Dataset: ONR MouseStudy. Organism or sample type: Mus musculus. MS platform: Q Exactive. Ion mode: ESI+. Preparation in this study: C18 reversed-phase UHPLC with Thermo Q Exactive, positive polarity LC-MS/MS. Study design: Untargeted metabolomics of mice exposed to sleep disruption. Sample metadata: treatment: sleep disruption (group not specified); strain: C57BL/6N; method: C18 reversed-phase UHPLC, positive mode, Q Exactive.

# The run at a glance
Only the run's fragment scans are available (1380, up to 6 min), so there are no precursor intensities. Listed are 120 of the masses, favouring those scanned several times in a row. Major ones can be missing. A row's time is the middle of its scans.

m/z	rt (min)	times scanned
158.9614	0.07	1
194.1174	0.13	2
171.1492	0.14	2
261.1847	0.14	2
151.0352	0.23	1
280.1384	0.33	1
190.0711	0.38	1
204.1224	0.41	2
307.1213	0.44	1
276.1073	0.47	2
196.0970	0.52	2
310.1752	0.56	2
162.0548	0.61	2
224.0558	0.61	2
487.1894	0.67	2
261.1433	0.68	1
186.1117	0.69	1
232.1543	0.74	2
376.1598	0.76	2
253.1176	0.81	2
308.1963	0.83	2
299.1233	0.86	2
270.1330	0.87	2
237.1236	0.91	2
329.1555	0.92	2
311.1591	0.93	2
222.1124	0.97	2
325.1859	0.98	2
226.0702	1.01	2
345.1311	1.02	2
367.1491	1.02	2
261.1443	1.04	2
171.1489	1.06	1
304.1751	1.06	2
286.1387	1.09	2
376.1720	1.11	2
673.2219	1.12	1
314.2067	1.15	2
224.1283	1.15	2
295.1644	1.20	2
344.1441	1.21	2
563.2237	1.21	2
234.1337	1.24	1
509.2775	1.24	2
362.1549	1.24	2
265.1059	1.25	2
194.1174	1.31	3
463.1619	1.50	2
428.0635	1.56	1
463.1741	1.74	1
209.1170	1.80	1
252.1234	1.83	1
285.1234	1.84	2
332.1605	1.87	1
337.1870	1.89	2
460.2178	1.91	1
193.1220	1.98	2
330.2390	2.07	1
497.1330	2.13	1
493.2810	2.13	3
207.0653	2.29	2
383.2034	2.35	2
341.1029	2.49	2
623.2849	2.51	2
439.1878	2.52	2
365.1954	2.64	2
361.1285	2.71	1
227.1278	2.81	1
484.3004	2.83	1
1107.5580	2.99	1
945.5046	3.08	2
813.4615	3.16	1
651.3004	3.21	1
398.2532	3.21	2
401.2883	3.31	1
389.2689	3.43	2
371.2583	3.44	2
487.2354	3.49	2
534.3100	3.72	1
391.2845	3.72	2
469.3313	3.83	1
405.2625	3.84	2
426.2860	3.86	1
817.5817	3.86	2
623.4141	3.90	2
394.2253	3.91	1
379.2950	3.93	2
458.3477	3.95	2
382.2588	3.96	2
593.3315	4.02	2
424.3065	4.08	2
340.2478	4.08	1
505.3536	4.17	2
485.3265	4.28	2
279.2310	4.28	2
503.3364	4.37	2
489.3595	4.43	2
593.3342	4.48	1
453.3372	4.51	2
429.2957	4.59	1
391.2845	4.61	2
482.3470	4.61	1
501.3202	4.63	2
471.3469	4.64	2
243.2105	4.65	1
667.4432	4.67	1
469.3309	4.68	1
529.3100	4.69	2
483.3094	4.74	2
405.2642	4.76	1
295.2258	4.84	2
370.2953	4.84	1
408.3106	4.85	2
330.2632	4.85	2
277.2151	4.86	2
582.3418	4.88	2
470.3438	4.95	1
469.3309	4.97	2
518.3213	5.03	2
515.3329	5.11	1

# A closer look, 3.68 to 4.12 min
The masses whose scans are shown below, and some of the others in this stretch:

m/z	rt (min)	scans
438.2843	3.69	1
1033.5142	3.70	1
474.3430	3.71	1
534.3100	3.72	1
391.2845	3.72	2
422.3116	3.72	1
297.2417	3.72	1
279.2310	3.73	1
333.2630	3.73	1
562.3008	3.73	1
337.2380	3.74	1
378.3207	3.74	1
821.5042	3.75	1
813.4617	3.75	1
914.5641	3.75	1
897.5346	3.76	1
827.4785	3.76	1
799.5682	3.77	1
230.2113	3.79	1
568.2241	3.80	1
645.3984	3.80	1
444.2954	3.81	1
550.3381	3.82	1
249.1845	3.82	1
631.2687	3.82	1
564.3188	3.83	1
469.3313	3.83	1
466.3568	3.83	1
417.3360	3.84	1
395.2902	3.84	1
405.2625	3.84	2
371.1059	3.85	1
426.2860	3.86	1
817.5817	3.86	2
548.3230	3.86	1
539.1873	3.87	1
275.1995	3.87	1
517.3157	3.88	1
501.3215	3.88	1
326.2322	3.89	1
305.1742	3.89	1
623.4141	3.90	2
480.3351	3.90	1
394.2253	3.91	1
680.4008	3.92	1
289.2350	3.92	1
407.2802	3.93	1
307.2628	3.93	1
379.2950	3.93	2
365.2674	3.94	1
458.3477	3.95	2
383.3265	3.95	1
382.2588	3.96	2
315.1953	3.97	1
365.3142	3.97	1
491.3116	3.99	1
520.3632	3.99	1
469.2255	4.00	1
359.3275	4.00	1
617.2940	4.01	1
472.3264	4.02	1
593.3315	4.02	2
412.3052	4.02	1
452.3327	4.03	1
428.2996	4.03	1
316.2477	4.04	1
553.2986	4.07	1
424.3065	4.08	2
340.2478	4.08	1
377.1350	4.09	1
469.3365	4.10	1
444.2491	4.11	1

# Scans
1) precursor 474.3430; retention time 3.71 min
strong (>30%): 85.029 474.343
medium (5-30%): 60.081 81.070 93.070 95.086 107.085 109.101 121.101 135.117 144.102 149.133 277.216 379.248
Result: A weak lead: CAR 18:1;O3, C25H47NO7, [M+H]+.
Fragment ions: 60.081: C3H10N+ | 81.070: C6H9+ | 85.029: C4H5O2+ | 93.070: C7H9+ | 95.086: C7H11+ | 107.085: C8H11+ | 109.101: C8H13+ | 121.101: C9H13+ | 135.117: C10H15+ | 144.102: C7H14NO2+ | 149.133: C11H17+ | 379.248: C22H35O5+ | 474.343: precursor

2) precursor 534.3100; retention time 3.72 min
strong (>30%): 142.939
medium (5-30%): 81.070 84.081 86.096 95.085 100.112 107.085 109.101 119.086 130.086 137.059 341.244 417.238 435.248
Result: Low-mass fragments fit 119.086 C9H11+, 109.101 C8H13+, 107.085 C8H11+, 100.112 C6H14N+, 95.085 C7H11+, 86.096 C5H12N+, 84.081 C5H10N+, 81.070 C6H9+. Often a marker: 86.096 (leucine or isoleucine immonium); isomers are possible.

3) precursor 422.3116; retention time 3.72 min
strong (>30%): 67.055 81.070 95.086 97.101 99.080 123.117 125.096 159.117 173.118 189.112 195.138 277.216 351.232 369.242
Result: Likely the lipid MG 18:1;O3 (C21H40O7, [M+NH4]+).
Fragment ions: 67.055: C5H7+ | 81.070: C6H9+ | 95.086: C7H11+ | 97.101: C7H13+ | 99.080: C6H11O+ | 123.117: C9H15+ | 125.096: C8H13O+ | 159.117: C12H15+ | 173.118: C9H17O3+ | 189.112: C9H17O4+ | 195.138: C12H19O2+ | 277.216: C18H29O2+

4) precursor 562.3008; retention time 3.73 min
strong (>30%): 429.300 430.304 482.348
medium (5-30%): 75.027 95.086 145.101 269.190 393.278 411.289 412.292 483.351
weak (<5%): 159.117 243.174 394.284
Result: Tentative composition C27H48NO9S+.

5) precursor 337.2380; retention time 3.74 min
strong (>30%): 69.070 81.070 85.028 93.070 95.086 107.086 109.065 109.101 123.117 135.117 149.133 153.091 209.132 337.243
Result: Low-mass fragments fit 149.133 C11H17+, 135.117 C10H15+, 123.117 C9H15+, 109.101 C8H13+, 109.065 C7H9O+, 107.086 C8H11+, 95.086 C7H11+, 93.070 C7H9+, 85.028 C4H5O2+, 81.070 C6H9+, 69.070 C5H9+.

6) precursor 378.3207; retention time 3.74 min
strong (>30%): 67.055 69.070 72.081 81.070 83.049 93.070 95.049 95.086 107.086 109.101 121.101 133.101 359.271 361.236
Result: Tentative composition C20H44NO5+. This spectrum alone may not be enough to confirm it.
Fragment ions: 67.055: C5H7+ | 69.070: C5H9+ | 81.070: C6H9+ | 83.049: C5H7O+ | 93.070: C7H9+ | 95.049: C6H7O+ | 95.086: C7H11+ | 107.086: C8H11+ | 109.101: C8H13+ | 121.101: C9H13+ | 133.101: C10H13+

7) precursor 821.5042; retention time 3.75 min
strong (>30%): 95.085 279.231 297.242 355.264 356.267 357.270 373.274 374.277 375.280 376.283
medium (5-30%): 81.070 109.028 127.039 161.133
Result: Low-mass fragments fit 161.133 C12H17+, 127.039 C6H7O3+, 109.028 C6H5O2+, 95.085 C7H11+, 81.070 C6H9+.

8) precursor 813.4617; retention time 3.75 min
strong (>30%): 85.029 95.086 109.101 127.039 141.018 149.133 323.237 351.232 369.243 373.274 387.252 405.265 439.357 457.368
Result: Low-mass fragments fit 149.133 C11H17+, 127.039 C6H7O3+, 109.101 C8H13+, 95.086 C7H11+, 85.029 C4H5O2+.

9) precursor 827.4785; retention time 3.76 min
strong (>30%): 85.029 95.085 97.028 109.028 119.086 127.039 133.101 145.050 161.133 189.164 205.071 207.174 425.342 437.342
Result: Low-mass fragments fit 161.133 C12H17+, 133.101 C10H13+, 119.086 C9H11+, 109.028 C6H5O2+, 97.028 C5H5O2+, 95.085 C7H11+, 85.029 C4H5O2+.

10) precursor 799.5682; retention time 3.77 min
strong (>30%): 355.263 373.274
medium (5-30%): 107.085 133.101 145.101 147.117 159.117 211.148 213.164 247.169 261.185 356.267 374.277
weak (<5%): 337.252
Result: Tentative composition C48H79O9+. Another ion of the same compound would help confirm this.
Fragment ions: 107.085: C8H11+ | 133.101: C10H13+ | 145.101: C11H13+ | 147.117: C11H15+ | 159.117: C12H15+ | 211.148: C16H19+ | 213.164: C16H21+ | 247.169: C16H23O2+ | 261.185: C17H25O2+ | 337.252: C24H33O+ | 355.263: C24H35O2+ | 373.274: C24H37O3+

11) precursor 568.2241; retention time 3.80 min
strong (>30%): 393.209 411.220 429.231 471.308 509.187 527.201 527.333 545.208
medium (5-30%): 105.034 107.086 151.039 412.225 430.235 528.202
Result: Low-mass fragments fit 107.086 C8H11+.

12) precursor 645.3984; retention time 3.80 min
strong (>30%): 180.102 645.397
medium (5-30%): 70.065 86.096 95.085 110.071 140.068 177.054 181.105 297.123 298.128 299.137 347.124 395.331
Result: Low-mass fragments fit 95.085 C7H11+, 86.096 C5H12N+, 70.065 C4H8N+. Often a marker: 86.096 (leucine or isoleucine immonium), 70.065 (proline immonium); isomers are possible.

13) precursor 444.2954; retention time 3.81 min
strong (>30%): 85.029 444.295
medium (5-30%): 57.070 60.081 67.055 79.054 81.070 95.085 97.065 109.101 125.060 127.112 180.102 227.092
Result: Likely formula C23H41NO7 ([M+H]+, ion C23H42NO7+). Class: Fatty Acyls.
Fragment ions: 57.070: C4H9+ | 60.081: C3H10N+ | 67.055: C5H7+ | 79.054: C6H7+ | 81.070: C6H9+ | 85.029: C4H5O2+ | 95.085: C7H11+ | 97.065: C6H9O+ | 109.101: C8H13+ | 125.060: C7H9O2+ | 127.112: C8H15O+ | 180.102: C10H14NO2+ | 227.092: C11H15O5+ | 444.295: precursor

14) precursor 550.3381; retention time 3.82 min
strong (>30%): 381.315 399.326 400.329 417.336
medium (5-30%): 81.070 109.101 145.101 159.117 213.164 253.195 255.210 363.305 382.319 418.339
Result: Likely formula C27H48O8S ([M+NH4]+, ion C27H52NO8S+).

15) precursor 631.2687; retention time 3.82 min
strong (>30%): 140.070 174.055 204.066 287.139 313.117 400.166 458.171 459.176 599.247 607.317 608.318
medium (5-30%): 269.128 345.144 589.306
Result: No annotation.

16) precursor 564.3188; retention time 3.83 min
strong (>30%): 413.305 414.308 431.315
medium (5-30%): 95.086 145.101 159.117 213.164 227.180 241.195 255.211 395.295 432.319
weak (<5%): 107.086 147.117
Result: Likely formula C27H46O9S ([M+NH4]+, ion C27H50NO9S+).

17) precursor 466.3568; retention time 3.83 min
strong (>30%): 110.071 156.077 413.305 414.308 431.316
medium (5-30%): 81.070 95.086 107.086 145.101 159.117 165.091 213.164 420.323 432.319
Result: Low-mass fragments fit 159.117 C12H15+, 145.101 C11H13+, 110.071 C5H8N3+, 107.086 C8H11+, 95.086 C7H11+, 81.070 C6H9+. Often a marker: 110.071 (histidine immonium); isomers are possible.

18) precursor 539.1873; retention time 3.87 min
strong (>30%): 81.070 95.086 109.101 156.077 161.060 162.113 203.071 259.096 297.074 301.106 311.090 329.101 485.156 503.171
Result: Precursor loses 3 H2O to 485.156. Low-mass fragments fit 162.113 C7H16NO3+, 109.101 C8H13+, 95.086 C7H11+, 81.070 C6H9+.

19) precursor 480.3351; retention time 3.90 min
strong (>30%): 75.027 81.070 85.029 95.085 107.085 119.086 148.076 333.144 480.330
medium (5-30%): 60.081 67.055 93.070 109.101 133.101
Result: Low-mass fragments fit 133.101 C10H13+, 119.086 C9H11+, 109.101 C8H13+, 107.085 C8H11+, 95.085 C7H11+, 93.070 C7H9+, 85.029 C4H5O2+, 81.070 C6H9+, 67.055 C5H7+, 60.081 C3H10N+. Often a marker: 85.029 (the acylcarnitine marker); isomers are possible.

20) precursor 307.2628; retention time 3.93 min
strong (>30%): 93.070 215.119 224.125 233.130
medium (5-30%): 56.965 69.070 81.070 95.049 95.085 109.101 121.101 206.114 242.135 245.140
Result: Tentative composition C20H35O2+. Much of the strong signal is not assigned to this ion.

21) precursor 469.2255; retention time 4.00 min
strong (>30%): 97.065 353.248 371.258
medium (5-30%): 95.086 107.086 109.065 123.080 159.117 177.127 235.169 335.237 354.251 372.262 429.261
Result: Likely formula C24H36O7S ([M+H]+, ion C24H37O7S+). Class: Steroids and steroid derivatives.
Fragment ions: 95.086: C7H11+ | 97.065: C6H9O+ | 107.086: C8H11+ | 109.065: C7H9O+ | 123.080: C8H11O+ | 159.117: C12H15+ | 177.127: C12H17O+ | 235.169: C15H23O2+ | 371.258: C24H35O3+ (H2O4S lost)

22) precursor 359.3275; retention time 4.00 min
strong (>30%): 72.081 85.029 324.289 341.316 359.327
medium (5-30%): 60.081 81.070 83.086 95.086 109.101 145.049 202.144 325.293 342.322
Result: Tentative composition C20H43N2O3+.
Candidates for C20H42N2O3 [M+H]+, with the chance of each: 0.06 NCCCCNC(=O)CCCCCCCCC(O)CCCCCCO (in silico) | 0.05 NCCCCNC(=O)CCCCCCCC(O)CCCCCCCO (in silico) | 0.89 something else
Fragment ions: 60.081: C3H10N+ | 72.081: C4H10N+ | 81.070: C6H9+ | 83.086: C6H11+ | 85.029: C4H5O2+ | 95.086: C7H11+ | 109.101: C8H13+ | 202.144: C10H20NO3+ | 324.289: C20H38NO2+ (H2O + NH3 lost) | 341.316: C20H41N2O2+ (H2O lost) | 359.327: precursor

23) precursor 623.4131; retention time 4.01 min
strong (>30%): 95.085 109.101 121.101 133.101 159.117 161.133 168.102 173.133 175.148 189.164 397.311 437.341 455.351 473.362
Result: Likely formula C35H58O9 ([M+H]+, ion C35H59O9+). Class: Prenol lipids.
Fragment ions: 95.085: C7H11+ | 109.101: C8H13+ | 121.101: C9H13+ | 133.101: C10H13+ | 159.117: C12H15+ | 161.133: C12H17+ | 173.133: C13H17+ | 175.148: C13H19+ | 189.164: C14H21+ | 397.311: C27H41O2+ | 455.351: C30H47O3+ | 473.362: C30H49O4+

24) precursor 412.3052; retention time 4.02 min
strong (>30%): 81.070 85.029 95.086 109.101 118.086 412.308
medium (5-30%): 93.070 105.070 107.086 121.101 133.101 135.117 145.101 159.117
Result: acylcarnitine; CAR 16:2;O; C23H41NO5; [M+H]+.
Fragment ions: 81.070: C6H9+ | 85.029: C4H5O2+ | 93.070: C7H9+ | 95.086: C7H11+ | 105.070: C8H9+ | 107.086: C8H11+ | 109.101: C8H13+ | 118.086: C5H12NO2+ | 121.101: C9H13+ | 133.101: C10H13+ | 135.117: C10H15+ | 145.101: C11H13+ | 159.117: C12H15+ | 412.308: precursor

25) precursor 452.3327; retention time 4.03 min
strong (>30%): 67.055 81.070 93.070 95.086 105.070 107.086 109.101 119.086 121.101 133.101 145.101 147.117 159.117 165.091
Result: Low-mass fragments fit 159.117 C12H15+, 147.117 C11H15+, 145.101 C11H13+, 133.101 C10H13+, 121.101 C9H13+, 119.086 C9H11+, 109.101 C8H13+, 107.086 C8H11+, 105.070 C8H9+, 95.086 C7H11+, 93.070 C7H9+, 81.070 C6H9+, 67.055 C5H7+.

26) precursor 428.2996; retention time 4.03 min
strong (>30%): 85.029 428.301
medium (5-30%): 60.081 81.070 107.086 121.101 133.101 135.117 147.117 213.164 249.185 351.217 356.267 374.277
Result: acylcarnitine; CAR 16:2;O2; C23H41NO6; [M+H]+.
Fragment ions: 60.081: C3H10N+ | 81.070: C6H9+ | 85.029: C4H5O2+ | 107.086: C8H11+ | 121.101: C9H13+ | 133.101: C10H13+ | 135.117: C10H15+ | 147.117: C11H15+ | 213.164: C16H21+ | 249.185: C16H25O2+ | 351.217: C20H31O5+ | 428.301: precursor

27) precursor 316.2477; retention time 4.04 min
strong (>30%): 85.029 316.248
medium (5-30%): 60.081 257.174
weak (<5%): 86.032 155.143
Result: Lipid CAR 10:0 (C17H33NO4, [M+H]+), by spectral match. The spectrum gives chain length, not branching or attachment site. Compound class: acylcarnitine.
Fragment ions: 60.081: C3H10N+ | 85.029: C4H5O2+ | 155.143: C10H19O+ | 257.174: C14H25O4+ (C3H9N lost) | 316.248: precursor

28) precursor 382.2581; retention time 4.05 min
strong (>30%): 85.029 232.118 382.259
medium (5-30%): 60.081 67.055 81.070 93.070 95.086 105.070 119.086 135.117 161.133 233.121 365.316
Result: acylcarnitine; CAR 14:3;O; C21H35NO5; [M+H]+. The places of the oxygens and of any double bond are not determined.
Fragment ions: 60.081: C3H10N+ | 67.055: C5H7+ | 81.070: C6H9+ | 85.029: C4H5O2+ | 93.070: C7H9+ | 95.086: C7H11+ | 105.070: C8H9+ | 119.086: C9H11+ | 135.117: C10H15+ | 161.133: C12H17+ | 232.118: C10H18NO5+ | 382.259: precursor

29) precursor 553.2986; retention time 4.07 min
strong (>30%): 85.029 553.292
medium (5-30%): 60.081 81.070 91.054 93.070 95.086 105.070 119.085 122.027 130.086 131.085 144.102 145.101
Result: Low-mass fragments fit 145.101 C11H13+, 144.102 C7H14NO2+, 131.085 C10H11+, 130.086 C6H12NO2+, 119.085 C9H11+, 105.070 C8H9+, 95.086 C7H11+, 93.070 C7H9+, 91.054 C7H7+, 85.029 C4H5O2+, 81.070 C6H9+, 60.081 C3H10N+. Often a marker: 85.029 (the acylcarnitine marker); isomers are possible.

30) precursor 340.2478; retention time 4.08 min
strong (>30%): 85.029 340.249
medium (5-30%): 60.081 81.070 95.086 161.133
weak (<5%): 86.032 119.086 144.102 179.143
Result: Fragments are those of a acylcarnitine. Mass fits CAR 12:2, C19H33NO4, as [M+H]+.
Fragment ions: 60.081: C3H10N+ | 81.070: C6H9+ | 85.029: C4H5O2+ | 95.086: C7H11+ | 161.133: C12H17+ | 340.249: precursor

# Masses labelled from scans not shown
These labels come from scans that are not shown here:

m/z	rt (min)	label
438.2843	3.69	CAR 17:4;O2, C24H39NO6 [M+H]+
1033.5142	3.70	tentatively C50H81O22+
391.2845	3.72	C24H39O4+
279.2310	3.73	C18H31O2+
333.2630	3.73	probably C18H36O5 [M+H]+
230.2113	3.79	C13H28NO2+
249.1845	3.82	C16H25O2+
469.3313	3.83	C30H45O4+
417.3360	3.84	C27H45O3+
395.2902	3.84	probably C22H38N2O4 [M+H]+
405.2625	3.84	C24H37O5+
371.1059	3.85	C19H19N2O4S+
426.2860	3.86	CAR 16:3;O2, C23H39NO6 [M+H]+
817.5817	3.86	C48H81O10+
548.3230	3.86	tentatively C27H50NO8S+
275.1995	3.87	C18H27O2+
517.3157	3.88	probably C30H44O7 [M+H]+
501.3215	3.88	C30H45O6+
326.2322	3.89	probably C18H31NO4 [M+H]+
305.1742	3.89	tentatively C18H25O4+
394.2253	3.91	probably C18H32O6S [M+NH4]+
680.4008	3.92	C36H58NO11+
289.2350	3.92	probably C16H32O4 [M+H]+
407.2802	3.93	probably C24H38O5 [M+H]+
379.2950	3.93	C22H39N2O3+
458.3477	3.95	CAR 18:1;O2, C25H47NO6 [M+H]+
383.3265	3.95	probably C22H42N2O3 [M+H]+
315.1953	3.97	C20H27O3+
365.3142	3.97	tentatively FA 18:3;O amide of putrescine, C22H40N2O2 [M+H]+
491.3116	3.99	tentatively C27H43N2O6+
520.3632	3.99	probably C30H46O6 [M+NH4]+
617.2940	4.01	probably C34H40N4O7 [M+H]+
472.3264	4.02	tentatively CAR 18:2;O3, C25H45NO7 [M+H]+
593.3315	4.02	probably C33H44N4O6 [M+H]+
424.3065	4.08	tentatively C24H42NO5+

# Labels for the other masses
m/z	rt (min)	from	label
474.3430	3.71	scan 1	tentatively CAR 18:1;O3, C25H47NO7 [M+H]+
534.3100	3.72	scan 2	unknown
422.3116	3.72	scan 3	likely MG 18:1;O3, C21H40O7 [M+NH4]+
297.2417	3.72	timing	probably [M+H-2H2O]+ of the molecule that gives 333.2630 (C18H36O5)
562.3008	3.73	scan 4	tentatively C27H48NO9S+
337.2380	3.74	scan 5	unknown
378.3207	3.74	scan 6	tentatively C20H44NO5+
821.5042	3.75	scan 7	unknown
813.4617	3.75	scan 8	unknown
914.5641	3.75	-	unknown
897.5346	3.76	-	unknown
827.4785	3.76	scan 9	unknown
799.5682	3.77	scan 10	tentatively C48H79O9+
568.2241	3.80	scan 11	unknown
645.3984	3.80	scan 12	unknown
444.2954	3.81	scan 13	probably C23H41NO7 [M+H]+
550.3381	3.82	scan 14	probably C27H48O8S [M+NH4]+
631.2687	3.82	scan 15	unknown
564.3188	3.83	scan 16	probably C27H46O9S [M+NH4]+
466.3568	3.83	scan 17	unknown
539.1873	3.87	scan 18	unknown
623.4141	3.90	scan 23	probably C35H58O9 [M+H]+
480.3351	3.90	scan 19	unknown
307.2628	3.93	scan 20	tentatively C20H35O2+ (the spectrum may be mixed)
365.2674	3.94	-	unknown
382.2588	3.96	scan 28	CAR 14:3;O, C21H35NO5 [M+H]+
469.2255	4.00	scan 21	probably C24H36O7S [M+H]+
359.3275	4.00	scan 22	tentatively C20H43N2O3+
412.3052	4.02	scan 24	CAR 16:2;O, C23H41NO5 [M+H]+
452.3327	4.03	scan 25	unknown
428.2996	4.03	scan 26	CAR 16:2;O2, C23H41NO6 [M+H]+
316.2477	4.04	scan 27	putatively CAR 10:0, C17H33NO4 [M+H]+
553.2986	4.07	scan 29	unknown
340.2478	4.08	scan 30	CAR 12:2, C19H33NO4 [M+H]+
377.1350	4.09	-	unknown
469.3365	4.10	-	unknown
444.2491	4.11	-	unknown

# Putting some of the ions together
- At 3.73 min, 2 masses probably come from one molecule, C18H36O5: 333.2630 [M+H]+ and 297.2417 [M+H-2H2O]+.